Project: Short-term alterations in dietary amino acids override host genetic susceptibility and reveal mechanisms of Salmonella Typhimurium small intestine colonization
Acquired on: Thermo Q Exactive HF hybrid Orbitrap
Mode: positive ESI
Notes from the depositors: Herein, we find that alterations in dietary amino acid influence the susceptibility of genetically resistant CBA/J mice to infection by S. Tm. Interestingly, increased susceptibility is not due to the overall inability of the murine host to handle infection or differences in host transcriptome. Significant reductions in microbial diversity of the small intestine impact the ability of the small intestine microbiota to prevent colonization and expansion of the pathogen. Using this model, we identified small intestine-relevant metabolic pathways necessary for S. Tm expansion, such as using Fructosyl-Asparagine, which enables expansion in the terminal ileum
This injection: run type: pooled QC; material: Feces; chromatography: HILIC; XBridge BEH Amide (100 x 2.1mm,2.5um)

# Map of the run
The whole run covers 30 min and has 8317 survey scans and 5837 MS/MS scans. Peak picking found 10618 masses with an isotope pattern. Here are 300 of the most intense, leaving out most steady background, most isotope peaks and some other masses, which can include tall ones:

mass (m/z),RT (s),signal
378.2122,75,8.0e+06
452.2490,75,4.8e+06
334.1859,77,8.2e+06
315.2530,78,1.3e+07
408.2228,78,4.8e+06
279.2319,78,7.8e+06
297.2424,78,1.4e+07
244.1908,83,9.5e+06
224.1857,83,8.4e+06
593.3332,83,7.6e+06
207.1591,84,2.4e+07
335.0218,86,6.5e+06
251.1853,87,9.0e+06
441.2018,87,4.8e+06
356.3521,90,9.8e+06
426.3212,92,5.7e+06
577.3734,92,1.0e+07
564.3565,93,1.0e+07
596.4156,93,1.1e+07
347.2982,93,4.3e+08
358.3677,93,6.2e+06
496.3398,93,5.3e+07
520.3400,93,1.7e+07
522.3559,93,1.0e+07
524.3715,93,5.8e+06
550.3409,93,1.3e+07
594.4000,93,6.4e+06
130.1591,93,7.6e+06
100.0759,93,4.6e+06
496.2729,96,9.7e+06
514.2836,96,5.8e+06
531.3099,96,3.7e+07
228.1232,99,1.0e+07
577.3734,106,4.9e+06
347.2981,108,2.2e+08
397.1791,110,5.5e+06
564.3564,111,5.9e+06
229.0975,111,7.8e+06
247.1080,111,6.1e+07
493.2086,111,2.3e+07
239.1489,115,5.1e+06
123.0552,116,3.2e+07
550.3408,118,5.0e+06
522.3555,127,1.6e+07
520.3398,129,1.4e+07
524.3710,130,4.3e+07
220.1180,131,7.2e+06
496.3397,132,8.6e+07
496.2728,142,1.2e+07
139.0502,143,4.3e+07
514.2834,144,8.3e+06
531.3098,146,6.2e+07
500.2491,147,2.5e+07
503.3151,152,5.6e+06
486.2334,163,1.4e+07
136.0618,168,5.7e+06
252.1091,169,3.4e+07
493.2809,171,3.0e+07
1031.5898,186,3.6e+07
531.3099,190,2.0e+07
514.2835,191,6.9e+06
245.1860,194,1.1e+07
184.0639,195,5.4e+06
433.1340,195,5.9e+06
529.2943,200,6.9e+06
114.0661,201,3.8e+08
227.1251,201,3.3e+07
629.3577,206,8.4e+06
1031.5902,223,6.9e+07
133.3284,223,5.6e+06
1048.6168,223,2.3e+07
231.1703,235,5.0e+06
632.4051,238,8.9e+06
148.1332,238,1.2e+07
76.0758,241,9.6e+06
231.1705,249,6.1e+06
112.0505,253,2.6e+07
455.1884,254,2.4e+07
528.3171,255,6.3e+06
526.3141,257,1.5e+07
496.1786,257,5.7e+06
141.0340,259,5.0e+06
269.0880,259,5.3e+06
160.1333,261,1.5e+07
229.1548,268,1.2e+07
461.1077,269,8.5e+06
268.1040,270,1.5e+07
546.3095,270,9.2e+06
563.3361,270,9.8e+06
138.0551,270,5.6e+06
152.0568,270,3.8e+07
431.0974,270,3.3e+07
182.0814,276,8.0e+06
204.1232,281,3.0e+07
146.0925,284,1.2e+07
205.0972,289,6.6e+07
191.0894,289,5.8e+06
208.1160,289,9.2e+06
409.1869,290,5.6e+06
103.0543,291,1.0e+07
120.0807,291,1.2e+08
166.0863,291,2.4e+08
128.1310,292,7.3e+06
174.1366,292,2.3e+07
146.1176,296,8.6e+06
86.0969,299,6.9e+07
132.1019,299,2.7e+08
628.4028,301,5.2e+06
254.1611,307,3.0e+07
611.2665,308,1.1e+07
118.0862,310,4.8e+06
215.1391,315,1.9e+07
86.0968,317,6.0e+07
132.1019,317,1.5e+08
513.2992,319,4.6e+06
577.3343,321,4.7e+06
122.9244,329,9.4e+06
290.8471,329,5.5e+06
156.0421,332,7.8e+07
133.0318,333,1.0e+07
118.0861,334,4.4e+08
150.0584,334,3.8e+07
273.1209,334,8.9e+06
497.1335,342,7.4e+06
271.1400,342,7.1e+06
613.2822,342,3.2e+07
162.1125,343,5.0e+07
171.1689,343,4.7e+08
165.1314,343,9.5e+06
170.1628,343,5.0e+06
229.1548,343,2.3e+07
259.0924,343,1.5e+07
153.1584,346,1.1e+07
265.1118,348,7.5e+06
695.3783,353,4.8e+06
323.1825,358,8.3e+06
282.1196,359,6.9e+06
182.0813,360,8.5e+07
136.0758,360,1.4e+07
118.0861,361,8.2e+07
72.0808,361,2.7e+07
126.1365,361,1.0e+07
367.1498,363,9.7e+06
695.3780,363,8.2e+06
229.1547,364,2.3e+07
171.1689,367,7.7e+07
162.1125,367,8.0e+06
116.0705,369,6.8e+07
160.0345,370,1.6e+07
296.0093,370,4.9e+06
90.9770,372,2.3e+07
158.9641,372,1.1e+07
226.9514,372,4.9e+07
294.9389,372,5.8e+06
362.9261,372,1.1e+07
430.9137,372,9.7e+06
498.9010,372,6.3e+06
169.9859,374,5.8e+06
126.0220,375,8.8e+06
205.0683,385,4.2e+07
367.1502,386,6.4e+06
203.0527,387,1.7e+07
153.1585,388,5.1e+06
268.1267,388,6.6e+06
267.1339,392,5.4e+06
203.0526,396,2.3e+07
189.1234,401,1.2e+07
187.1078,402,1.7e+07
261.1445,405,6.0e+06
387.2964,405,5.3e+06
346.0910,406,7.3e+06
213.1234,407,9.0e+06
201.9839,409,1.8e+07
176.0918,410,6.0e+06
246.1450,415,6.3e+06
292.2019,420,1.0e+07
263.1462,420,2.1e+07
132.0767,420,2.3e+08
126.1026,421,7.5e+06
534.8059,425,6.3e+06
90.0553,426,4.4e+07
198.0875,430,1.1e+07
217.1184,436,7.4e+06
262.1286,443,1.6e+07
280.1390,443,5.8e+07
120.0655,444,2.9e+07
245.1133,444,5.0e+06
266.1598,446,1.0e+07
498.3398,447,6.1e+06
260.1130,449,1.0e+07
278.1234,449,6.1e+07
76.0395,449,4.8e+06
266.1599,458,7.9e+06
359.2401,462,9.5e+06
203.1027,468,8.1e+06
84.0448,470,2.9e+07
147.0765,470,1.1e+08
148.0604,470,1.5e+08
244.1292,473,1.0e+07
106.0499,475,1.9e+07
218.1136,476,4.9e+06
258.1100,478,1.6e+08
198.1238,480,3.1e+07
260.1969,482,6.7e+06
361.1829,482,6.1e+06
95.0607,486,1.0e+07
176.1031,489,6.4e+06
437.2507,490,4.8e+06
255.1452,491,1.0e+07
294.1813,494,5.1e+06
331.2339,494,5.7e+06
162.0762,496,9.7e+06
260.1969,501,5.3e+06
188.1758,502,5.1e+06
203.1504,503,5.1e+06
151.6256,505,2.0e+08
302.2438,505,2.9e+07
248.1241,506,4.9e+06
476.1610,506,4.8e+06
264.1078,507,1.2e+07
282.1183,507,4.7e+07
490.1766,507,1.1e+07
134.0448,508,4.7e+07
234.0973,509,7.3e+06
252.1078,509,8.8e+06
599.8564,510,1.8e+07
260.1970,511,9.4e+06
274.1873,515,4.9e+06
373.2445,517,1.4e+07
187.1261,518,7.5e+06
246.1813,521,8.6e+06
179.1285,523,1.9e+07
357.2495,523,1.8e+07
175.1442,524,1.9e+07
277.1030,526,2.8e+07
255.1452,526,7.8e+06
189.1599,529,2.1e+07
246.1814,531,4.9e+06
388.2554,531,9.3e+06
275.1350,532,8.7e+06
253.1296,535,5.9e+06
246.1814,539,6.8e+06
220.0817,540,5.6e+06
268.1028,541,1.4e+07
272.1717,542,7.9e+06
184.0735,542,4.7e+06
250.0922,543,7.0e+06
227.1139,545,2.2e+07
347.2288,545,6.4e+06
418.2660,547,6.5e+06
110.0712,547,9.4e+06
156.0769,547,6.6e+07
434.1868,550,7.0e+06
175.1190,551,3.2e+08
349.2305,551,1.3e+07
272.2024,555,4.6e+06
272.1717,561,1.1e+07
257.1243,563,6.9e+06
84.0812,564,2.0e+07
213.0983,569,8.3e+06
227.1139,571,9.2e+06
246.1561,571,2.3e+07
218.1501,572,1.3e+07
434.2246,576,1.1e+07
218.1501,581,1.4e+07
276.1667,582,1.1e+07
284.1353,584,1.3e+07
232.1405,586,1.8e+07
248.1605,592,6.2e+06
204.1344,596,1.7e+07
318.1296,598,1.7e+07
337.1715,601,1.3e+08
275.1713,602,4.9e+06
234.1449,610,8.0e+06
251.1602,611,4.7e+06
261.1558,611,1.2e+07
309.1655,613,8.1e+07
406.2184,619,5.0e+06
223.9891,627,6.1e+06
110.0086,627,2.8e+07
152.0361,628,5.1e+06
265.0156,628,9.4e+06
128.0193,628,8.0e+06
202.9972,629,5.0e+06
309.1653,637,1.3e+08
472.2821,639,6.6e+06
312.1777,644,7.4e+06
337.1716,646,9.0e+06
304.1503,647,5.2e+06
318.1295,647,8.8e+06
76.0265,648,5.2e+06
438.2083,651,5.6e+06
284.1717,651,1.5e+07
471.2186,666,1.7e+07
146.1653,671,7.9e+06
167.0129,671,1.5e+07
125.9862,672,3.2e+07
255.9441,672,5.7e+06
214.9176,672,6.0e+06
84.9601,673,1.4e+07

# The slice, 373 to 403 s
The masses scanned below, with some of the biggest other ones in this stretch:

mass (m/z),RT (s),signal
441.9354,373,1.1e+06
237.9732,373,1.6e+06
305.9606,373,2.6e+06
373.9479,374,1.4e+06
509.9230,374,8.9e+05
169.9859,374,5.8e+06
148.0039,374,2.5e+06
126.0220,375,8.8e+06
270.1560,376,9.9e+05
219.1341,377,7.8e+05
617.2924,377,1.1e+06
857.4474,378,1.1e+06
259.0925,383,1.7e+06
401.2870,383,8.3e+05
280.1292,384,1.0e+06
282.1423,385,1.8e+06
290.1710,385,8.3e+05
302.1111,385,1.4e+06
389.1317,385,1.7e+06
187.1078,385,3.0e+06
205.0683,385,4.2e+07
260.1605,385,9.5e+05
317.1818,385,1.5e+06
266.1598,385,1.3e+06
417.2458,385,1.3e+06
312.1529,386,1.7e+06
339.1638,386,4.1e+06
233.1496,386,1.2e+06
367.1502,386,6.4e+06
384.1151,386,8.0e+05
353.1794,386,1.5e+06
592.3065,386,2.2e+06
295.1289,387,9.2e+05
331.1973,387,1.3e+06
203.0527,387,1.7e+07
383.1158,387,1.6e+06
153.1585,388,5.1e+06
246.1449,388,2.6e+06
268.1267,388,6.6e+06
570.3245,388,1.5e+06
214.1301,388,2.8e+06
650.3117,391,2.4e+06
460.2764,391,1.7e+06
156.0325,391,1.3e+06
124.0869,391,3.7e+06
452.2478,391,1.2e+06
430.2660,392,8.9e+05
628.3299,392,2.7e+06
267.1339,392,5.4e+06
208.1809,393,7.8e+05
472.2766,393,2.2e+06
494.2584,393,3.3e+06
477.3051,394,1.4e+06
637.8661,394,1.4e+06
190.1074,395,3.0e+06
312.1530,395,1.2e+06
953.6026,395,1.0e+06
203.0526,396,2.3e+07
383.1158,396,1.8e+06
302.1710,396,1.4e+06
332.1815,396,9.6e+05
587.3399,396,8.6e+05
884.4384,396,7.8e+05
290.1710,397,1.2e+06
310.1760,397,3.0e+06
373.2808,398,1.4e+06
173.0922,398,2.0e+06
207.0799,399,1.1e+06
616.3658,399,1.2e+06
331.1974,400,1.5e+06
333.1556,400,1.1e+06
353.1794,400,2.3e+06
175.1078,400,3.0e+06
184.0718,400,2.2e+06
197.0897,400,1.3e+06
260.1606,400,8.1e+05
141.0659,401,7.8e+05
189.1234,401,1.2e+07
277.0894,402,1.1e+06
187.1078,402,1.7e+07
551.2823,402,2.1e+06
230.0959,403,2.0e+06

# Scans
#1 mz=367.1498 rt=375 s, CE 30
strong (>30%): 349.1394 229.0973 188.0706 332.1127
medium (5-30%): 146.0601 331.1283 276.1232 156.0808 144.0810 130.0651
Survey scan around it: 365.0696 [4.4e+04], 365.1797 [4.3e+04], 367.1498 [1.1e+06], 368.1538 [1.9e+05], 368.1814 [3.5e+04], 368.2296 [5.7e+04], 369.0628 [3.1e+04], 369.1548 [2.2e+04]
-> [M+H]+ of C17H22N2O7; probably 1-beta-D-Glucopyranosyl-L-tryptophan, NC(Cc1cn(C2OC(CO)C(O)C(O)C2O)c2ccccc12)C(=O)O or a near isomer. Confidence 0.86.
Assigned peaks:
  m/z 130.0651 C9H8N+
  m/z 144.0810 C10H10N+
  m/z 146.0601 C9H8NO+
  m/z 156.0808 C11H10N+
  m/z 188.0706 C11H10NO2+
  m/z 229.0973 C13H13N2O2+
  m/z 276.1232 C15H18NO4+ loss of C2H5NO3
  m/z 331.1283 C17H19N2O5+ loss of 2 H2O
  m/z 332.1127 C17H18NO6+ loss of H2O + NH3
  m/z 349.1394 C17H21N2O6+ loss of H2O

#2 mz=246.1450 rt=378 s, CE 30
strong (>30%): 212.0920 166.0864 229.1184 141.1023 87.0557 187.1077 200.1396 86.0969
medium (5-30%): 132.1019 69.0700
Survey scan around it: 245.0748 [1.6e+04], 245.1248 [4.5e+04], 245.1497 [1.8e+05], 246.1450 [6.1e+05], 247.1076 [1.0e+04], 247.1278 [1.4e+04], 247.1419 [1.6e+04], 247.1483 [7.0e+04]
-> Ion C10H20N3O4+, likely [M+H]+ of C10H19N3O4; structure open. Confidence 0.99.
Assigned peaks:
  m/z 69.0700 C5H9+
  m/z 86.0969 C5H12N+
  m/z 87.0557 C3H7N2O+
  m/z 132.1019 C6H14NO2+
  m/z 141.1023 C7H13N2O+
  m/z 166.0864 C9H12NO2+
  m/z 187.1077 C8H15N2O3+ loss of C2H5NO
  m/z 200.1396 C9H18N3O2+ loss of CH2O2
  m/z 229.1184 C10H17N2O4+ loss of NH3
Chance of each structure for C10H19N3O4 [M+H]+:
  Asparaginyl-Isoleucine, CCC(C)C(NC(=O)C(N)CC(N)=O)C(=O)O: 0.18
  Asn-Leu, CC(C)CC(NC(=O)C(N)CC(N)=O)C(=O)O: 0.04
  something else: 0.78

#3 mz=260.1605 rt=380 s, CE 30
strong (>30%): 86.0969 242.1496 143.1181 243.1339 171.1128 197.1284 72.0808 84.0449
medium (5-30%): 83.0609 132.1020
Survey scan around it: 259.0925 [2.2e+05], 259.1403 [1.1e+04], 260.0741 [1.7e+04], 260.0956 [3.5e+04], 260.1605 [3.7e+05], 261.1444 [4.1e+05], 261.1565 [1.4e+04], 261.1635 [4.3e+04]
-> Ion C11H22N3O4+, likely [M+H]+ of C11H21N3O4; structure open. Confidence 0.97.
Assigned peaks:
  m/z 72.0808 C4H10N+
  m/z 83.0609 C4H7N2+
  m/z 84.0449 C4H6NO+
  m/z 86.0969 C5H12N+
  m/z 132.1020 C6H14NO2+
  m/z 143.1181 C7H15N2O+
  m/z 171.1128 C8H15N2O2+ loss of C3H7NO2
  m/z 197.1284 C10H17N2O2+ loss of CH5NO2
  m/z 242.1496 C11H20N3O3+ loss of H2O
  m/z 243.1339 C11H19N2O4+ loss of NH3
Chance of each structure for C11H21N3O4 [M+H]+:
  Gln-Ile, CCC(C)C(NC(=O)C(N)CCC(N)=O)C(=O)O: 0.13
  Gln-Leu, CC(C)CC(NC(=O)C(N)CCC(N)=O)C(=O)O: 0.04
  something else: 0.83

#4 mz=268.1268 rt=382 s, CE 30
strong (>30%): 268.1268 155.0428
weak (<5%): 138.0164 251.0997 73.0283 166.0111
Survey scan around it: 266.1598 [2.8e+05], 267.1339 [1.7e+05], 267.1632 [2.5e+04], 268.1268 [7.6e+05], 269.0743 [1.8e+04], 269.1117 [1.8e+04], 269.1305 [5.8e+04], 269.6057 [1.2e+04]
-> Comes out with scan 2, and together they fit one molecule, C10H19N3O4, as [M+H]+ there and [M+Na]+ here. So this ion is probably C10H19N3NaO4+.
Assigned peaks:
  m/z 138.0164 C4H5NNaO3+
  m/z 155.0428 C4H8N2NaO3+
  m/z 268.1268 precursor

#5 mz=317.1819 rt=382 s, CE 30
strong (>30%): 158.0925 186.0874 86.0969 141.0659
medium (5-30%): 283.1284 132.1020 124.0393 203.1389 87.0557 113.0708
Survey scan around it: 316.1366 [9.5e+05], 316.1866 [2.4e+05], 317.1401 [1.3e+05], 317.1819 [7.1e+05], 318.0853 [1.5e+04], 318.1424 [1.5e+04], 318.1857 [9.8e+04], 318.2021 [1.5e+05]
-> Ion C13H25N4O5+, likely [M+H]+ of C13H24N4O5; structure open. Confidence 0.99.
Assigned peaks:
  m/z 86.0969 C5H12N+
  m/z 87.0557 C3H7N2O+
  m/z 113.0708 C5H9N2O+
  m/z 124.0393 C6H6NO2+
  m/z 132.1020 C6H14NO2+
  m/z 141.0659 C6H9N2O2+
  m/z 158.0925 C6H12N3O2+
  m/z 186.0874 C7H12N3O3+
  m/z 203.1389 C9H19N2O3+
Chance of each structure for C13H24N4O5 [M+H]+:
  Asn-Ala-Leu, CC(C)CC(NC(=O)C(C)NC(=O)C(N)CC(N)=O)C(=O)O: 0.19
  Asn-Ala-Ile, CCC(C)C(NC(=O)C(C)NC(=O)C(N)CC(N)=O)C(=O)O: 0.11
  something else: 0.70

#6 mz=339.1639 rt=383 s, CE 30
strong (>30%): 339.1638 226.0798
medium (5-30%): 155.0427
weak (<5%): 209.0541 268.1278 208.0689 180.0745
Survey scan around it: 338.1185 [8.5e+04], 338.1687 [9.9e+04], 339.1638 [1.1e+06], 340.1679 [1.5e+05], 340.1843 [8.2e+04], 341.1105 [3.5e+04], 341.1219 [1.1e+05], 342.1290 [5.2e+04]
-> Appears at about the same time as scan 5, and the two masses fit one molecule, C13H24N4O5, as [M+H]+ there and [M+Na]+ here. That would make the ion C13H24N4NaO5+.
Assigned peaks:
  m/z 155.0427 C4H8N2NaO3+
  m/z 209.0541 C7H10N2NaO4+
  m/z 226.0798 C7H13N3NaO4+
  m/z 268.1278 C10H19N3NaO4+ loss of C3H5NO
  m/z 339.1638 precursor

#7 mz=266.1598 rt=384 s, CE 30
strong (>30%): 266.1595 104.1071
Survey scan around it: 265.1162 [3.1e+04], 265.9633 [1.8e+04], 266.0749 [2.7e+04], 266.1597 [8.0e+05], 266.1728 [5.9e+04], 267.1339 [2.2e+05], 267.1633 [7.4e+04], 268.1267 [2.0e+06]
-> Ion C11H24NO6+, likely [M]+ of C11H24NO6; structure open. Confidence 0.94.
Assigned peaks:
  m/z 104.1071 C5H14NO+
  m/z 266.1595 precursor
Chance of each structure for C11H24NO6 [M]+:
  C[N+](C)(C)CCOC1OC(CO)C(O)C(O)C1O: 0.47
  something else: 0.53

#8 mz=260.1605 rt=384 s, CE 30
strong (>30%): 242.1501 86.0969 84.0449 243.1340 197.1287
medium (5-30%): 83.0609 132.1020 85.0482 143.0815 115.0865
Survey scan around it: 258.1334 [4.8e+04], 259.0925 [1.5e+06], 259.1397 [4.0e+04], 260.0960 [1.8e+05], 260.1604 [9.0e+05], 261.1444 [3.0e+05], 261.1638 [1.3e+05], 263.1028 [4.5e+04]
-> Ion C11H22N3O4+, likely [M+H]+ of C11H21N3O4; structure open. Confidence 0.96.
Assigned peaks:
  m/z 83.0609 C4H7N2+
  m/z 84.0449 C4H6NO+
  m/z 86.0969 C5H12N+
  m/z 115.0865 C5H11N2O+
  m/z 132.1020 C6H14NO2+
  m/z 143.0815 C6H11N2O2+
  m/z 197.1287 C10H17N2O2+ loss of CH5NO2
  m/z 242.1501 C11H20N3O3+ loss of H2O
  m/z 243.1340 C11H19N2O4+ loss of NH3
Chance of each structure for C11H21N3O4 [M+H]+:
  Gln-Ile, CCC(C)C(NC(=O)C(N)CCC(N)=O)C(=O)O: 0.10
  Gln-Leu, CC(C)CC(NC(=O)C(N)CCC(N)=O)C(=O)O: 0.06
  something else: 0.84

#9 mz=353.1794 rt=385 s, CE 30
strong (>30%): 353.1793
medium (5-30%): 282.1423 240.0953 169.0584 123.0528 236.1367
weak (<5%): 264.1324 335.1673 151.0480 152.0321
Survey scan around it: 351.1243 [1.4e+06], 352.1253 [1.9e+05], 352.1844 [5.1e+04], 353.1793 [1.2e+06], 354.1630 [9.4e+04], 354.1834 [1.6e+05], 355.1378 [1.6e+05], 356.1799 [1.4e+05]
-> Ion C14H26N4NaO5+, likely [M+Na]+ of C14H26N4O5; structure open. Confidence 0.99.
Assigned peaks:
  m/z 123.0528 C4H8N2NaO+
  m/z 151.0480 C5H8N2NaO2+
  m/z 152.0321 C5H7NNaO3+
  m/z 169.0584 C5H10N2NaO3+
  m/z 236.1367 C10H19N3NaO2+
  m/z 240.0953 C8H15N3NaO4+
  m/z 264.1324 C11H19N3NaO3+ loss of C3H7NO2
  m/z 282.1423 C11H21N3NaO4+ loss of C3H5NO
  m/z 353.1793 precursor

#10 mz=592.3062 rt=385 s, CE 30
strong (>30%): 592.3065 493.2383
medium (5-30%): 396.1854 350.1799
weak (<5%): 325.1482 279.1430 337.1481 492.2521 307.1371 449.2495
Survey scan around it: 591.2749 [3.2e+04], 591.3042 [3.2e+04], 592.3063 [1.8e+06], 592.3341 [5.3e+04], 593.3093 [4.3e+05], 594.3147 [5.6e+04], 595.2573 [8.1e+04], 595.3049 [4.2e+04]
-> Best ion formula, uncertain: C25H43N7NaO8+. Confidence 0.59.
Assigned peaks:
  m/z 279.1430 C11H20N4NaO3+
  m/z 325.1482 C12H22N4NaO5+
  m/z 337.1481 C13H22N4NaO5+
  m/z 396.1854 C15H27N5NaO6+
  m/z 449.2495 C19H34N6NaO5+
  m/z 493.2383 C20H34N6NaO7+ loss of C5H9NO
  m/z 592.3065 precursor

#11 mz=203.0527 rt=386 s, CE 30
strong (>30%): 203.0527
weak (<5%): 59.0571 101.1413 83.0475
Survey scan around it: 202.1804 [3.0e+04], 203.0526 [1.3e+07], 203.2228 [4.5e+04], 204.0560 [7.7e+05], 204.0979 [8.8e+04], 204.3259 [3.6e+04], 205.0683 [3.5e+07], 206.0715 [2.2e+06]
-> Best ion formula, uncertain: C6H12NaO6+.

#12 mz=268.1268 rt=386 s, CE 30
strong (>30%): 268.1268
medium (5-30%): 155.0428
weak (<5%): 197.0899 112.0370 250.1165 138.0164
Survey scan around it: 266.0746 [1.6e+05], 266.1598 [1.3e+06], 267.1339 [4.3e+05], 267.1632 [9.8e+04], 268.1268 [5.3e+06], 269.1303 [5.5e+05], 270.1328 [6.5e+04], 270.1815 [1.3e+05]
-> Elutes with scan 2, and the two masses fit one molecule, C10H19N3O4, as [M+H]+ there and [M+Na]+ here. So this ion is probably C10H19N3NaO4+.
Assigned peaks:
  m/z 112.0370 C3H7NNaO2+
  m/z 155.0428 C4H8N2NaO3+
  m/z 197.0899 C7H14N2NaO3+ loss of C3H5NO
  m/z 268.1268 precursor

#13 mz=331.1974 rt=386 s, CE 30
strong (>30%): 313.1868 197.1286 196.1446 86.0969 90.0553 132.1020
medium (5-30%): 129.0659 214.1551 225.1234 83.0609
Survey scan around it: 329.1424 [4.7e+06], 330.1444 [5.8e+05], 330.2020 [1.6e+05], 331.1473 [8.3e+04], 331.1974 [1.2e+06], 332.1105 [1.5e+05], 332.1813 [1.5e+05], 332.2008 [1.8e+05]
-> Elutes with scan 9, and the two masses fit one molecule, C14H26N4O5, as [M+Na]+ there and [M+H]+ here. So this ion is probably C14H27N4O5+.
Assigned peaks:
  m/z 83.0609 C4H7N2+
  m/z 86.0969 C5H12N+
  m/z 90.0553 C3H8NO2+
  m/z 129.0659 C5H9N2O2+
  m/z 132.1020 C6H14NO2+
  m/z 196.1446 C10H18N3O+
  m/z 197.1286 C10H17N2O2+
  m/z 214.1551 C10H20N3O2+
  m/z 225.1234 C11H17N2O3+
  m/z 313.1868 C14H25N4O4+ loss of H2O
Chance of each structure for C14H26N4O5 [M+H]+:
  Gln-Leu-Ala, CC(C)CC(NC(=O)C(N)CCC(N)=O)C(=O)NC(C)C(=O)O: 0.19
  something else: 0.81

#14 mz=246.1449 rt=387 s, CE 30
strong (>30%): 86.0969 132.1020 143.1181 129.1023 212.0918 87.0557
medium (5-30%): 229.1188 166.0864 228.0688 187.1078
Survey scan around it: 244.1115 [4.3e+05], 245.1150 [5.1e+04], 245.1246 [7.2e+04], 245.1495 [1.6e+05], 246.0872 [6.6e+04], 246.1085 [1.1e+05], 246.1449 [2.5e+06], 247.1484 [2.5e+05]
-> Level 3: related to the [M+H]+ ion of aspartylleucine, CC(C)CC(NC(=O)C(N)CC(=O)O)C(=O)O, with +HN -O (-0.9840 Da). Formula C10H19N3O4, [M+H]+. The formula is firmer than the structure.
Assigned peaks:
  m/z 86.0969 C5H12N+
  m/z 87.0557 C3H7N2O+
  m/z 129.1023 C6H13N2O+
  m/z 132.1020 C6H14NO2+
  m/z 143.1181 C7H15N2O+
  m/z 166.0864 C9H12NO2+
  m/z 187.1078 C8H15N2O3+ loss of C2H5NO
  m/z 229.1188 C10H17N2O4+ loss of NH3

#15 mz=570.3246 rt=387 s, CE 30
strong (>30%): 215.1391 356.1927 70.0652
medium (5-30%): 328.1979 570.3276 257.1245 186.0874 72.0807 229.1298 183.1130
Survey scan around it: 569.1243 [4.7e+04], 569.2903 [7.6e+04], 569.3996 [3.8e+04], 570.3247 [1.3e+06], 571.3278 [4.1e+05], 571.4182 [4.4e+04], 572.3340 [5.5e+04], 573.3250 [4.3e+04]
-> Ion C25H44N7O8+, likely [M+H]+ of C25H43N7O8; structure open. Confidence 0.93.
Assigned peaks:
  m/z 70.0652 C4H8N+
  m/z 72.0807 C4H10N+
  m/z 183.1130 C9H15N2O2+
  m/z 186.0874 C7H12N3O3+
  m/z 215.1391 C10H19N2O3+
  m/z 229.1298 C9H17N4O3+
  m/z 257.1245 C10H17N4O4+
  m/z 328.1979 C14H26N5O4+
  m/z 356.1927 C15H26N5O5+
  m/z 570.3276 precursor
Chance of each structure for C25H43N7O8 [M+H]+:
  CC(N)C(=O)NCC(=O)NCC(=O)NC(C)C(=O)NC(C(=O)N1CCCC1C(=O)NC(C(=O)O)C(C)C)C(C)C (in silico): 0.07
  CC(NC(=O)CN)C(=O)NCC(=O)NC(C)C(=O)NC(C(=O)N1CCCC1C(=O)NC(C(=O)O)C(C)C)C(C)C (in silico): 0.03
  something else: 0.90

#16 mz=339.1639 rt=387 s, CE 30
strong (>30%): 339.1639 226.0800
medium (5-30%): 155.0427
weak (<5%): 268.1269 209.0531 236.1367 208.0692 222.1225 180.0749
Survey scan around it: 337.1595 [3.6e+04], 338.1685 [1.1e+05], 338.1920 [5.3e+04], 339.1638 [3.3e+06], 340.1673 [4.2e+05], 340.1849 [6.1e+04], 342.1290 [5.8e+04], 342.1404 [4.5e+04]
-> Comes out with scan 5, and together they fit one molecule, C13H24N4O5, as [M+H]+ there and [M+Na]+ here. That would make the ion C13H24N4NaO5+.
Assigned peaks:
  m/z 155.0427 C4H8N2NaO3+
  m/z 208.0692 C7H11N3NaO3+
  m/z 209.0531 C7H10N2NaO4+
  m/z 226.0800 C7H13N3NaO4+
  m/z 236.1367 C10H19N3NaO2+
  m/z 268.1269 C10H19N3NaO4+ loss of C3H5NO
  m/z 339.1639 precursor

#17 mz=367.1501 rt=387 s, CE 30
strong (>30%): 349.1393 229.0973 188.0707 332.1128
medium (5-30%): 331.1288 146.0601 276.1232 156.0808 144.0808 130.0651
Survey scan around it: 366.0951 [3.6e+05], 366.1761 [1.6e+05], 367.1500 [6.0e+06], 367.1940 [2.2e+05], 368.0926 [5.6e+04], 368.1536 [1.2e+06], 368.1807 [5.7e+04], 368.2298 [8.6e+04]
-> [M+H]+ of C17H22N2O7; probably 1-beta-D-Glucopyranosyl-L-tryptophan, NC(Cc1cn(C2OC(CO)C(O)C(O)C2O)c2ccccc12)C(=O)O or a near isomer. Confidence 0.85.
Assigned peaks:
  m/z 130.0651 C9H8N+
  m/z 144.0808 C10H10N+
  m/z 146.0601 C9H8NO+
  m/z 156.0808 C11H10N+
  m/z 188.0707 C11H10NO2+
  m/z 229.0973 C13H13N2O2+
  m/z 276.1232 C15H18NO4+ loss of C2H5NO3
  m/z 331.1288 C17H19N2O5+ loss of 2 H2O
  m/z 332.1128 C17H18NO6+ loss of H2O + NH3
  m/z 349.1393 C17H21N2O6+ loss of H2O

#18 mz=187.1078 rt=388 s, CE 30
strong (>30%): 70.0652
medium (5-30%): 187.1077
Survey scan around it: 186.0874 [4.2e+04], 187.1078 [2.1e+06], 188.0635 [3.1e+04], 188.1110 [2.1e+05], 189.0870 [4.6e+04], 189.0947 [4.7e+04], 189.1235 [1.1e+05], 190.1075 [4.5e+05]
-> Tentatively H-pro-ala-oh, CC(NC(=O)C1CCCN1)C(=O)O or a related isomer (C8H14N2O3, [M+H]+). Confidence 0.51.
Assigned peaks:
  m/z 70.0652 C4H8N+
  m/z 187.1077 precursor

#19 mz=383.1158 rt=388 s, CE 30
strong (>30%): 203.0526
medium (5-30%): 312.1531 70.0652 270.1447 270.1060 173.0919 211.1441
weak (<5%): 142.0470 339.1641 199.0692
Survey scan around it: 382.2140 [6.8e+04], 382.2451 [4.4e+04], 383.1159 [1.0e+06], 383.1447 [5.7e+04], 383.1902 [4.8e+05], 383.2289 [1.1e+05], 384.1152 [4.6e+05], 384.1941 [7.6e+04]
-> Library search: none. No formula scored well. Losses from the precursor: C6H12O6 to 203.0526. Fragments with one fitting formula: 173.0919 C7H13N2O3+, 70.0652 C4H8N+.

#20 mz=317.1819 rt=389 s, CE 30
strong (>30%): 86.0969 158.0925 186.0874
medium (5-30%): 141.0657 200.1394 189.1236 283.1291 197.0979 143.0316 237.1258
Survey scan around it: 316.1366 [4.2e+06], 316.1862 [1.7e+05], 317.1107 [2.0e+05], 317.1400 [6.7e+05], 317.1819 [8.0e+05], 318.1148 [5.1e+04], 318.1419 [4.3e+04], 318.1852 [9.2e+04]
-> Ion C13H25N4O5+, likely [M+H]+ of C13H24N4O5; structure open. Confidence 0.93. Class: Polypeptides.
Assigned peaks:
  m/z 86.0969 C5H12N+
  m/z 141.0657 C6H9N2O2+
  m/z 158.0925 C6H12N3O2+
  m/z 186.0874 C7H12N3O3+
  m/z 189.1236 C8H17N2O3+
  m/z 200.1394 C9H18N3O2+
Chance of each structure for C13H24N4O5 [M+H]+:
  Asn-Ala-Leu, CC(C)CC(NC(=O)C(C)NC(=O)C(N)CC(N)=O)C(=O)O: 0.18
  Asn-Ala-Ile, CCC(C)C(NC(=O)C(C)NC(=O)C(N)CC(N)=O)C(=O)O: 0.11
  something else: 0.71

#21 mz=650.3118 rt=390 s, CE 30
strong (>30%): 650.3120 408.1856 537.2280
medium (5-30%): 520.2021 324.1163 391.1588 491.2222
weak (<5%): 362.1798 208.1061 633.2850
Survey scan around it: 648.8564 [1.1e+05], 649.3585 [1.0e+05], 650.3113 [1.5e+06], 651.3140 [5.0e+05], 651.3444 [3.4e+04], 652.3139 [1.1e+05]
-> Ion C27H45N7NaO10+, likely [M+Na]+ of C27H45N7O10; structure open. Confidence 0.94.
Assigned peaks:
  m/z 208.1061 C8H15N3NaO2+
  m/z 324.1163 C12H19N3NaO6+
  m/z 491.2222 C20H32N6NaO7+
  m/z 520.2021 C21H31N5NaO9+
  m/z 537.2280 C21H34N6NaO9+
  m/z 633.2850 C27H42N6NaO10+ loss of NH3
  m/z 650.3120 precursor

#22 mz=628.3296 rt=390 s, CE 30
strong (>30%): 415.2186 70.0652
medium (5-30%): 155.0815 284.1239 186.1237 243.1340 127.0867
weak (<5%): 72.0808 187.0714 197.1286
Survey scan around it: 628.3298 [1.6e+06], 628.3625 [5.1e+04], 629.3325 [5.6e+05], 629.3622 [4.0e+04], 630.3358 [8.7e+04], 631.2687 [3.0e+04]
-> Appears at about the same time as scan 21, and together they fit one molecule, C27H45N7O10, as [M+Na]+ there and [M+H]+ here. So this ion is probably C27H46N7O10+.
Assigned peaks:
  m/z 70.0652 C4H8N+
  m/z 72.0808 C4H10N+
  m/z 127.0867 C6H11N2O+
  m/z 155.0815 C7H11N2O2+
  m/z 186.1237 C8H16N3O2+
  m/z 187.0714 C7H11N2O4+
  m/z 197.1286 C10H17N2O2+
  m/z 243.1340 C11H19N2O4+
  m/z 284.1239 C12H18N3O5+
  m/z 415.2186 C18H31N4O7+

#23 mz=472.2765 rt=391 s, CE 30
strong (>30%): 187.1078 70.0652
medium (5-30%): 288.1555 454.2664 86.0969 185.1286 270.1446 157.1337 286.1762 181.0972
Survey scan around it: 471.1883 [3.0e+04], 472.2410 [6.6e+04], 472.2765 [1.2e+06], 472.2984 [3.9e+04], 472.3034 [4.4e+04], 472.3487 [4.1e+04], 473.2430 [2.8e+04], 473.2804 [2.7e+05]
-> Ion C21H38N5O7+, likely [M+H]+ of C21H37N5O7; structure open. Confidence 0.98.
Assigned peaks:
  m/z 70.0652 C4H8N+
  m/z 86.0969 C5H12N+
  m/z 157.1337 C8H17N2O+
  m/z 181.0972 C9H13N2O2+
  m/z 185.1286 C9H17N2O2+
  m/z 187.1078 C8H15N2O3+
  m/z 270.1446 C12H20N3O4+
  m/z 286.1762 C13H24N3O4+
  m/z 288.1555 C12H22N3O5+
  m/z 454.2664 C21H36N5O6+ loss of H2O

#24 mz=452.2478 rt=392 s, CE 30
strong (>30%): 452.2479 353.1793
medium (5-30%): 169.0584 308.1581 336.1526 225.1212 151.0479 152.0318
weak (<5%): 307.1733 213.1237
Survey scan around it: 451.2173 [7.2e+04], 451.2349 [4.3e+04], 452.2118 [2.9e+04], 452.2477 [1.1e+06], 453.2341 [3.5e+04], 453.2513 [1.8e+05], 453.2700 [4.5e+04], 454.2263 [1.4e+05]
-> Ion C19H35N5NaO6+, likely [M+Na]+ of C19H35N5O6; structure open. Confidence 0.97.
Assigned peaks:
  m/z 151.0479 C5H8N2NaO2+
  m/z 152.0318 C5H7NNaO3+
  m/z 169.0584 C5H10N2NaO3+
  m/z 213.1237 C10H17N2O3+
  m/z 225.1212 C9H18N2NaO3+
  m/z 308.1581 C13H23N3NaO4+
  m/z 336.1526 C14H23N3NaO5+
  m/z 353.1793 C14H26N4NaO5+ loss of C5H9NO
  m/z 452.2479 precursor

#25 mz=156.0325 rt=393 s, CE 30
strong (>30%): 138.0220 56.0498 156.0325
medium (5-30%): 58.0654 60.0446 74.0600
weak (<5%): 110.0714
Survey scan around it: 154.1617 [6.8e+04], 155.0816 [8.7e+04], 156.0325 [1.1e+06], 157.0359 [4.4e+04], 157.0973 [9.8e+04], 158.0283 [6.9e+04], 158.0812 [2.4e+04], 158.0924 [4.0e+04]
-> Neutral formula C3H9NO4S ([M+H]+); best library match Cysteinolic acid, SMILES NC(CO)CS(=O)(=O)O.
Assigned peaks:
  m/z 56.0498 C3H6N+
  m/z 58.0654 C3H8N+ loss of H2O4S
  m/z 60.0446 C2H6NO+ loss of CH4O3S
  m/z 74.0600 C3H8NO+ loss of H2O3S
  m/z 138.0220 C3H8NO3S+ loss of H2O
  m/z 156.0325 precursor

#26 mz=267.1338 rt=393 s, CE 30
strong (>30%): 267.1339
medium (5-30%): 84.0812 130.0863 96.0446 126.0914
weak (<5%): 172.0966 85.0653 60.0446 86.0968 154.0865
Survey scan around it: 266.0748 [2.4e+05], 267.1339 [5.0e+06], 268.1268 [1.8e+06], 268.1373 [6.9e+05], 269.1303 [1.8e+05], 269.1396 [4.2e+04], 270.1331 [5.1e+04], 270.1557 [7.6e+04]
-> Ion C13H19N2O4+, likely [M+H]+ of C13H18N2O4; structure open. Confidence 0.73.
Assigned peaks:
  m/z 60.0446 C2H6NO+
  m/z 84.0812 C5H10N+
  m/z 85.0653 C5H9O+
  m/z 86.0968 C5H12N+
  m/z 96.0446 C5H6NO+
  m/z 126.0914 C7H12NO+
  m/z 130.0863 C6H12NO2+
  m/z 154.0865 C8H12NO2+
  m/z 172.0966 C8H14NO3+ loss of C5H5NO
  m/z 267.1339 precursor
Chance of each structure for C13H18N2O4 [M+H]+:
  CC(=O)NC(CCCCn1ccc(=O)cc1)C(=O)O (in silico): 0.12
  CC(=O)NC(CCCC[n+]1cccc(O)c1)C(=O)[O-] (in silico): 0.03
  something else: 0.85

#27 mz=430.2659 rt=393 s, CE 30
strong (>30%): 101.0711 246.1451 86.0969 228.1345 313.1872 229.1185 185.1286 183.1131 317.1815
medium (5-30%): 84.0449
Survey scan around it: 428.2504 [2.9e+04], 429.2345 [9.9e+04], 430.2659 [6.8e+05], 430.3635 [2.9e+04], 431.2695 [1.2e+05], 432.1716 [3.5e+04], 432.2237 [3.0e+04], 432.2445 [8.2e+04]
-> Comes out with scan 24, and the two masses fit one molecule, C19H35N5O6, as [M+Na]+ there and [M+H]+ here. So this ion is probably C19H36N5O6+.
Assigned peaks:
  m/z 84.0449 C4H6NO+
  m/z 86.0969 C5H12N+
  m/z 101.0711 C4H9N2O+
  m/z 183.1131 C9H15N2O2+
  m/z 185.1286 C9H17N2O2+
  m/z 228.1345 C10H18N3O3+
  m/z 229.1185 C10H17N2O4+
  m/z 246.1451 C10H20N3O4+
  m/z 313.1872 C14H25N4O4+
  m/z 317.1815 C13H25N4O5+
Chance of each structure for C19H35N5O6 [M+H]+:
  CCC(C)C(N)C(=O)NC(C)C(=O)NC(CCC(N)=O)C(=O)NC(C(=O)O)C(C)C (in silico): 0.20
  something else: 0.80

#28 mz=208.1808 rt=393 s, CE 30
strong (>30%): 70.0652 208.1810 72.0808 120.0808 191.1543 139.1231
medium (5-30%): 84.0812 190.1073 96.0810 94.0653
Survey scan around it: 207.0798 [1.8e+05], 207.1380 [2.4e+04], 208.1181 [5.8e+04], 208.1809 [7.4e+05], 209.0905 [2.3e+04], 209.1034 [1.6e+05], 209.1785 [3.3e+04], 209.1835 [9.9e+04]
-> The ion is C12H22N3+. Confidence 0.99.
Assigned peaks:
  m/z 70.0652 C4H8N+
  m/z 72.0808 C4H10N+
  m/z 84.0812 C5H10N+
  m/z 94.0653 C6H8N+
  m/z 96.0810 C6H10N+
  m/z 120.0808 C8H10N+ loss of C4H12N2
  m/z 139.1231 C8H15N2+ loss of C4H7N
  m/z 191.1543 C12H19N2+ loss of NH3
  m/z 208.1810 precursor

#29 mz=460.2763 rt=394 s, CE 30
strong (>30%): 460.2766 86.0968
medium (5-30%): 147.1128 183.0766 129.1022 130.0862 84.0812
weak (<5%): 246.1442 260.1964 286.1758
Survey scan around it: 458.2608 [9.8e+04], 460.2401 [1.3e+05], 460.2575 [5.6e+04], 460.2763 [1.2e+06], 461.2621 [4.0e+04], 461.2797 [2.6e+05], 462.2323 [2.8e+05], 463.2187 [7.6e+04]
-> Ion C20H38N5O7+, likely [M+H]+ of C20H37N5O7; structure open. Confidence 0.87.
Assigned peaks:
  m/z 84.0812 C5H10N+
  m/z 86.0968 C5H12N+
  m/z 129.1022 C6H13N2O+
  m/z 130.0862 C6H12NO2+
  m/z 147.1128 C6H15N2O2+
  m/z 183.0766 C8H11N2O3+
  m/z 246.1442 C10H20N3O4+
  m/z 260.1964 C12H26N3O3+
  m/z 286.1758 C13H24N3O4+
  m/z 460.2766 precursor

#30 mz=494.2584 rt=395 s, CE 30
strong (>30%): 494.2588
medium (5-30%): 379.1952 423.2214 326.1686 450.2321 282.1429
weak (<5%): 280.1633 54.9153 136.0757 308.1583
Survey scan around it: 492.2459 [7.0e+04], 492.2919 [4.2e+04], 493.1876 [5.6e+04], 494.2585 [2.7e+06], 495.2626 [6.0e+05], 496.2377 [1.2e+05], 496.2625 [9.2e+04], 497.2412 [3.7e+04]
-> Appears at about the same time as scan 23, and together they fit one molecule, C21H37N5O7, as [M+H]+ there and [M+Na]+ here. So this ion is probably C21H37N5NaO7+.
Assigned peaks:
  m/z 136.0757 C8H10NO+
  m/z 280.1633 C12H23N3NaO3+
  m/z 282.1429 C11H21N3NaO4+
  m/z 308.1583 C13H23N3NaO4+
  m/z 326.1686 C13H25N3NaO5+
  m/z 379.1952 C16H28N4NaO5+
  m/z 423.2214 C18H32N4NaO6+ loss of C3H5NO
  m/z 450.2321 C19H33N5NaO6+ loss of C2H4O
  m/z 494.2588 precursor

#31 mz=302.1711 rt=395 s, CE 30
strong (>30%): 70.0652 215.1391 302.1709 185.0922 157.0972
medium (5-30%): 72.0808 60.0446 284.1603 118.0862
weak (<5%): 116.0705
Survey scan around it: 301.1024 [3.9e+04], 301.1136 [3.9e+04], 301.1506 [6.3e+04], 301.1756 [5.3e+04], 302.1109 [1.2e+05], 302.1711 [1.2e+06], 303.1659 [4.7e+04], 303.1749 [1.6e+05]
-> [M+H]+ of C13H23N3O5; probably Ser-Pro-Val, CC(C)C(NC(=O)C1CCCN1C(=O)C(N)CO)C(=O)O or a near isomer. Confidence 0.73.
Assigned peaks:
  m/z 60.0446 C2H6NO+
  m/z 70.0652 C4H8N+
  m/z 72.0808 C4H10N+
  m/z 118.0862 C5H12NO2+
  m/z 157.0972 C7H13N2O2+
  m/z 185.0922 C8H13N2O3+
  m/z 215.1391 C10H19N2O3+ loss of C3H5NO2
  m/z 284.1603 C13H22N3O4+ loss of H2O
  m/z 302.1709 precursor

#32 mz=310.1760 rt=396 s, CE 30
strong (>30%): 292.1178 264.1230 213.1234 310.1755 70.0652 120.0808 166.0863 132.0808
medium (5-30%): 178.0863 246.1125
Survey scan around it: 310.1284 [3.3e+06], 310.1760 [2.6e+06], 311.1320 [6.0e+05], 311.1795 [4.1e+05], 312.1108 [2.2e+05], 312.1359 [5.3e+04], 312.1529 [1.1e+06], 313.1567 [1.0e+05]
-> The ion is C15H24N3O4+. Confidence 0.99. The spectrum may be mixed.
Assigned peaks:
  m/z 70.0652 C4H8N+
  m/z 120.0808 C8H10N+
  m/z 132.0808 C9H10N+
  m/z 166.0863 C9H12NO2+
  m/z 178.0863 C10H12NO2+
  m/z 213.1234 C10H17N2O3+ loss of C5H7NO
  m/z 246.1125 C14H16NO3+
  m/z 264.1230 C14H18NO4+ loss of CH6N2
  m/z 310.1755 precursor

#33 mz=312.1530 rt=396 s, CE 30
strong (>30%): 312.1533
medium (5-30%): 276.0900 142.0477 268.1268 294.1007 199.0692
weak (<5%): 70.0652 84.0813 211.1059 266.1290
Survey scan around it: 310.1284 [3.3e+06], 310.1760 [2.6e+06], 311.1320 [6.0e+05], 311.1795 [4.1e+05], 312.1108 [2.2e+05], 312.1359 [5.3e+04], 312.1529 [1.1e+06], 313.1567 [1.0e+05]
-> Ion C12H23N3NaO5+, likely [M+Na]+ of C12H23N3O5; structure open. This ion alone may not settle the call. Confidence 0.93.
Assigned peaks:
  m/z 70.0652 C4H8N+
  m/z 84.0813 C5H10N+
  m/z 142.0477 C4H9NNaO3+
  m/z 199.0692 C6H12N2NaO4+
  m/z 211.1059 C8H16N2NaO3+
  m/z 268.1268 C10H19N3NaO4+ loss of C2H4O
  m/z 312.1533 precursor

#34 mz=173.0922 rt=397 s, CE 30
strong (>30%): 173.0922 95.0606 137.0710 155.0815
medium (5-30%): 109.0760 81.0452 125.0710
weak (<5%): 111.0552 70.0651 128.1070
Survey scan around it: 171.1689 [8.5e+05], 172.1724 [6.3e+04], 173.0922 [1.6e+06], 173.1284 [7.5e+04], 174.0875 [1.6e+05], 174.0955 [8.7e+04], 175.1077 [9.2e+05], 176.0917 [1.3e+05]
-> [M+H]+ of C7H12N2O3; best candidate, uncertain: 4-(1H-imidazol-5-yl)butane-1,2,3-triol, OCC(O)C(O)Cc1cnc[nH]1. Confidence 0.64.
Assigned peaks:
  m/z 70.0651 C4H8N+
  m/z 81.0452 C4H5N2+ loss of C3H8O3
  m/z 95.0606 C5H7N2+ loss of C2H6O3
  m/z 109.0760 C6H9N2+ loss of CH2O2 + H2O
  m/z 111.0552 C5H7N2O+ loss of C2H6O2
  m/z 125.0710 C6H9N2O+ loss of CH4O2
  m/z 137.0710 C7H9N2O+ loss of 2 H2O
  m/z 155.0815 C7H11N2O2+ loss of H2O
  m/z 173.0922 precursor
Chance of each structure for C7H12N2O3 [M+H]+:
  4-(1H-imidazol-5-yl)butane-1,2,3-triol, OCC(O)C(O)Cc1cnc[nH]1: 0.64
  something else: 0.36

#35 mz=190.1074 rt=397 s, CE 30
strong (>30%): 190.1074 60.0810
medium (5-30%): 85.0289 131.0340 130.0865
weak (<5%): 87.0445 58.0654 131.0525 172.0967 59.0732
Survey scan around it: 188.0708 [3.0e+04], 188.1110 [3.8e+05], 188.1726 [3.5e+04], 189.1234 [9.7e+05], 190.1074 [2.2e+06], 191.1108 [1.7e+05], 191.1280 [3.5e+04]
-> The ion is C8H16NO4+. Confidence 1.00.
Assigned peaks:
  m/z 58.0654 C3H8N+
  m/z 60.0810 C3H10N+
  m/z 85.0289 C4H5O2+
  m/z 87.0445 C4H7O2+
  m/z 130.0865 C6H12NO2+ loss of C2H4O2
  m/z 131.0340 C5H7O4+ loss of C3H9N
  m/z 172.0967 C8H14NO3+ loss of H2O
  m/z 190.1074 precursor

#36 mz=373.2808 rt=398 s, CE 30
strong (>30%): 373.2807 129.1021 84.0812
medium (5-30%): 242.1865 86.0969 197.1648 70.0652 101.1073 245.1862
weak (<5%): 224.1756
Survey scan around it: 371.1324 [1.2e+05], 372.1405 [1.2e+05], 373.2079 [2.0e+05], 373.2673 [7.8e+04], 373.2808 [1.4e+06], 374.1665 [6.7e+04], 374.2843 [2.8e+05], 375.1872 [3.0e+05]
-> Tentatively Leu-Lys-Leu, CC(C)CC(N)C(=O)NC(CCCCN)C(=O)NC(CC(C)C)C(=O)O or a related isomer (C18H36N4O4, [M+H]+). Confidence 0.52.
Assigned peaks:
  m/z 70.0652 C4H8N+
  m/z 84.0812 C5H10N+
  m/z 86.0969 C5H12N+
  m/z 101.1073 C5H13N2+
  m/z 129.1021 C6H13N2O+
  m/z 197.1648 C11H21N2O+
  m/z 224.1756 C12H22N3O+
  m/z 242.1865 C12H24N3O2+
  m/z 245.1862 C12H25N2O3+
  m/z 373.2807 precursor

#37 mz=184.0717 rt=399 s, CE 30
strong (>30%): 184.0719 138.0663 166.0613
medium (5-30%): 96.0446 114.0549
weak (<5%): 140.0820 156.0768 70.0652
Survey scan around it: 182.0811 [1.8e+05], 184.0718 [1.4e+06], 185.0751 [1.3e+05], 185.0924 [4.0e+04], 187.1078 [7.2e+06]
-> Ion C7H10N3O3+, likely [M+H]+ of C7H9N3O3; structure open. Confidence 0.96.
Assigned peaks:
  m/z 96.0446 C5H6NO+ loss of C2H4N2O2
  m/z 114.0549 C5H8NO2+ loss of C2H2N2O
  m/z 138.0663 C6H8N3O+ loss of CH2O2
  m/z 140.0820 C6H10N3O+ loss of CO2
  m/z 166.0613 C7H8N3O2+ loss of H2O
  m/z 184.0719 precursor

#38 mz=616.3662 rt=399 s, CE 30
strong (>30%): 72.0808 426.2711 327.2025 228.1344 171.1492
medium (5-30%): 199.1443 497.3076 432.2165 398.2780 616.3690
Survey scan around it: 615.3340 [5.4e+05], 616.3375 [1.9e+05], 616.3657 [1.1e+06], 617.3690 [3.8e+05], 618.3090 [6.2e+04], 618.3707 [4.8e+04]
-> Ion C27H50N7O9+, likely [M+H]+ of C27H49N7O9; structure open. Confidence 0.94.
Assigned peaks:
  m/z 72.0808 C4H10N+
  m/z 171.1492 C9H19N2O+
  m/z 199.1443 C10H19N2O2+
  m/z 228.1344 C10H18N3O3+
  m/z 398.2780 C21H38N2O5+•
  m/z 497.3076 C23H41N6O6+
  m/z 616.3690 precursor
Chance of each structure for C27H49N7O9 [M+H]+:
  CC(NC(=O)C(NC(=O)CNC(=O)C(C)NC(=O)C(NC(=O)C(N)C(C)C)C(C)C)C(C)C)C(=O)NC(C(=O)O)C(C)O (in silico): 0.11
  something else: 0.89

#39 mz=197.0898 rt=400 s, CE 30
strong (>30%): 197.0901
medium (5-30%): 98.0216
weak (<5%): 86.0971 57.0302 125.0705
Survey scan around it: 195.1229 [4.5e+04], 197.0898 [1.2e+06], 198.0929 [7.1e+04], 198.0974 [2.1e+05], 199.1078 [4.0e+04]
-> The ion is C7H14N2NaO3+. Confidence 0.98.
Assigned peaks:
  m/z 86.0971 C5H12N+
  m/z 98.0216 C2H5NNaO2+ loss of C5H9NO
  m/z 125.0705 C6H9N2O+
  m/z 197.0901 precursor

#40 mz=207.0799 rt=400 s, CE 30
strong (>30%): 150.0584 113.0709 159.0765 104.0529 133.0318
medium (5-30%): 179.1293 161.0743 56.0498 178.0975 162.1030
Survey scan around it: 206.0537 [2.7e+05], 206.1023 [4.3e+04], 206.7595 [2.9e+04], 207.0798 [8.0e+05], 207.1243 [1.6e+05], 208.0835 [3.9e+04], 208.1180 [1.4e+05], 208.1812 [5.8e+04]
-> C7H14N2O3S, [M+H]+: Glycyl-dl-methionine or an isomer (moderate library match). CSCCC(NC(=O)CN)C(=O)O.
Assigned peaks:
  m/z 56.0498 C3H6N+
  m/z 104.0529 C4H10NS+
  m/z 113.0709 C5H9N2O+ loss of C2H6O2S
  m/z 133.0318 C5H9O2S+ loss of C2H6N2O
  m/z 150.0584 C5H12NO2S+ loss of C2H3NO
  m/z 159.0765 C6H11N2O3+ loss of CH4S
  m/z 161.0743 C6H13N2OS+ loss of CH2O2

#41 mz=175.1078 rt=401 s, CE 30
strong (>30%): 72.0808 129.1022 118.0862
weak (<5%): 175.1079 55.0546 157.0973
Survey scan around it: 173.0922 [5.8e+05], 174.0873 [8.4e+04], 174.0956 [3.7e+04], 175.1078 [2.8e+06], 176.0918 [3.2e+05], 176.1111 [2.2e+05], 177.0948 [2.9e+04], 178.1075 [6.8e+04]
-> C7H14N2O3, seen as [M+H]+. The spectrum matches Gly-Val, CC(C)C(N=C(O)CN)C(=O)O (MSI level 2). Could also be CC(CC(N)=O)NC(C)C(=O)O.
Assigned peaks:
  m/z 55.0546 C4H7+
  m/z 72.0808 C4H10N+
  m/z 118.0862 C5H12NO2+ loss of C2H3NO
  m/z 129.1022 C6H13N2O+ loss of CH2O2
  m/z 157.0973 C7H13N2O2+ loss of H2O
  m/z 175.1079 precursor

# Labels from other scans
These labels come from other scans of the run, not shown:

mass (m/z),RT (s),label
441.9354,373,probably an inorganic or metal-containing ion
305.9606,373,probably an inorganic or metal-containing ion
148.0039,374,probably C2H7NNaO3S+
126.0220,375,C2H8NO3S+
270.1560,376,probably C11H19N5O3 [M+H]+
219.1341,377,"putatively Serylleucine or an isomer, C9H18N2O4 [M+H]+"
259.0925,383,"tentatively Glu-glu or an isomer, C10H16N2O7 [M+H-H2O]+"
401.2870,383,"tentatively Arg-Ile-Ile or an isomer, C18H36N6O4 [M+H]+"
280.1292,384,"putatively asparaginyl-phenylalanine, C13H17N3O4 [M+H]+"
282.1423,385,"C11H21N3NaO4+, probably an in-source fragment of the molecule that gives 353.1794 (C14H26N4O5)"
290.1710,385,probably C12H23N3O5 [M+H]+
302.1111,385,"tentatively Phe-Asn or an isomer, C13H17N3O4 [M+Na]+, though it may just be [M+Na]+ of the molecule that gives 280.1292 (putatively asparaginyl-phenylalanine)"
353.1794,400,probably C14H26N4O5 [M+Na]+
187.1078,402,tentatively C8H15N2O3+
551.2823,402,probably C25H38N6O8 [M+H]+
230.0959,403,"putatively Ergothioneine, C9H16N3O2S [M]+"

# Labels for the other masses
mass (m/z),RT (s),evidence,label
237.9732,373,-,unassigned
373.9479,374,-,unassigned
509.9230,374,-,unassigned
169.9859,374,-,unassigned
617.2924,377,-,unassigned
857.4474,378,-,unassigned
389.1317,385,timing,probably [M+Na]+ of the molecule that gives 367.1502 (likely 1-beta-D-Glucopyranosyl-L-tryptophan or an isomer)
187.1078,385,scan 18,"tentatively H-pro-ala-oh or an isomer, C8H14N2O3 [M+H]+"
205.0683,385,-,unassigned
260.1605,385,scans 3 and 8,probably C11H21N3O4 [M+H]+
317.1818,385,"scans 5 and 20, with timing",probably [M+H]+ of the molecule that gives 339.1638 (C13H24N4O5)
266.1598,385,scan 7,probably C11H24NO6 [M]+
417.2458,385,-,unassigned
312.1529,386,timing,probably [M+Na]+ of the molecule that gives 290.1710 (C12H23N3O5)
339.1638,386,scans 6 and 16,probably C13H24N4O5 [M+Na]+
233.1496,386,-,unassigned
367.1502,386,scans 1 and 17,"likely 1-beta-D-Glucopyranosyl-L-tryptophan or an isomer, C17H22N2O7 [M+H]+"
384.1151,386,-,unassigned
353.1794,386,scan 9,probably C14H26N4O5 [M+Na]+
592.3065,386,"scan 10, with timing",probably [M+Na]+ of the molecule that gives 570.3245 (C25H43N7O8)
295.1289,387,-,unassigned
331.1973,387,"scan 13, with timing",probably [M+H]+ of the molecule that gives 353.1794 (C14H26N4O5)
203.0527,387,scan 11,tentatively C6H12NaO6+
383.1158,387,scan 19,unassigned
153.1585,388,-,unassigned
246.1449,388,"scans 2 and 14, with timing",probably [M+H]+ of the molecule that gives 268.1267 (C10H19N3O4)
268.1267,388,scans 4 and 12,probably C10H19N3O4 [M+Na]+
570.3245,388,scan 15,probably C25H43N7O8 [M+H]+
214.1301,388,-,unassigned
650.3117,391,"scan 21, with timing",probably [M+Na]+ of the molecule that gives 628.3299 (C27H45N7O10)
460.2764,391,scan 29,probably C20H37N5O7 [M+H]+
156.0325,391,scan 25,"putatively Cysteinolic acid, C3H9NO4S [M+H]+"
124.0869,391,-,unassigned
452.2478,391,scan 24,probably C19H35N5O6 [M+Na]+
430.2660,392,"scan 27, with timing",probably [M+H]+ of the molecule that gives 452.2478 (C19H35N5O6)
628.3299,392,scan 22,probably C27H45N7O10 [M+H]+
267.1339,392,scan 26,probably C13H18N2O4 [M+H]+
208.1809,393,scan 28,C12H22N3+
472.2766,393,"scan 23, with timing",probably [M+H]+ of the molecule that gives 494.2584 (C21H37N5O7)
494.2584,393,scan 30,probably C21H37N5O7 [M+Na]+
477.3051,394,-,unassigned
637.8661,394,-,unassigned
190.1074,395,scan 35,C8H16NO4+
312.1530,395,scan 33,probably C12H23N3O5 [M+Na]+
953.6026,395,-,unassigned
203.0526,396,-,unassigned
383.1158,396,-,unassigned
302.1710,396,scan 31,"likely Ser-Pro-Val or an isomer, C13H23N3O5 [M+H]+"
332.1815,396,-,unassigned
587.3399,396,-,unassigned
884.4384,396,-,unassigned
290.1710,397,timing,probably [M+H]+ of the molecule that gives 312.1530 (C12H23N3O5)
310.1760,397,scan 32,C15H24N3O4+ (the spectrum may be mixed)
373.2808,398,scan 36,"tentatively Leu-Lys-Leu or an isomer, C18H36N4O4 [M+H]+"
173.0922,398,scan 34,"tentatively 4-(1H-imidazol-5-yl)butane-1,2,3-triol, C7H12N2O3 [M+H]+"
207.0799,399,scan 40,"tentatively Glycyl-dl-methionine or an isomer, C7H14N2O3S [M+H]+"
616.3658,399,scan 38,probably C27H49N7O9 [M+H]+
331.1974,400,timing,probably [M+H]+ of the molecule that gives 353.1794 (C14H26N4O5)
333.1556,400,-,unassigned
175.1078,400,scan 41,"putatively Gly-Val or an isomer, C7H14N2O3 [M+H]+"
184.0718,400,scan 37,probably C7H9N3O3 [M+H]+
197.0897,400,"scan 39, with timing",probably [M+Na]+ of the molecule that gives 175.1078 (putatively Gly-Val or an isomer)
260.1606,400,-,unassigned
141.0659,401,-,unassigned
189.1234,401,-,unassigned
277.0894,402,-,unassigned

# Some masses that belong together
- At 385 s, 2 masses probably come from one molecule, C12H23N3O5: 290.1710 [M+H]+ and 312.1529 [M+Na]+.
- At 386 s, 2 masses probably come from one molecule, C13H24N4O5: 339.1638 [M+Na]+ and 317.1818 [M+H]+.
- At 386 s, 2 masses probably come from one molecule, likely 1-beta-D-Glucopyranosyl-L-tryptophan or an isomer (C17H22N2O7): 367.1502 [M+H]+ and 389.1317 [M+Na]+.
- At 386 s, 3 masses probably come from one molecule, C14H26N4O5: 353.1794 [M+Na]+, 331.1973 [M+H]+ and 282.1423 fragment.
- At 388 s, 2 masses probably come from one molecule, C10H19N3O4: 268.1267 [M+Na]+ and 246.1449 [M+H]+.
- At 388 s, 2 masses probably come from one molecule, C25H43N7O8: 570.3245 [M+H]+ and 592.3065 [M+Na]+.
- At 391 s, 2 masses probably come from one molecule, C19H35N5O6: 452.2478 [M+Na]+ and 430.2660 [M+H]+.
- At 392 s, 2 masses probably come from one molecule, C27H45N7O10: 628.3299 [M+H]+ and 650.3117 [M+Na]+.
- At 393 s, 2 masses probably come from one molecule, C21H37N5O7: 494.2584 [M+Na]+ and 472.2766 [M+H]+.
- At 395 s, 2 masses probably come from one molecule, C12H23N3O5: 312.1530 [M+Na]+ and 290.1710 [M+H]+.
- At 400 s, 2 masses probably come from one molecule, C14H26N4O5: 353.1794 [M+Na]+ and 331.1974 [M+H]+.
- At 400 s, 2 masses probably come from one molecule, putatively Gly-Val or an isomer (C7H14N2O3): 175.1078 [M+H]+ and 197.0897 [M+Na]+.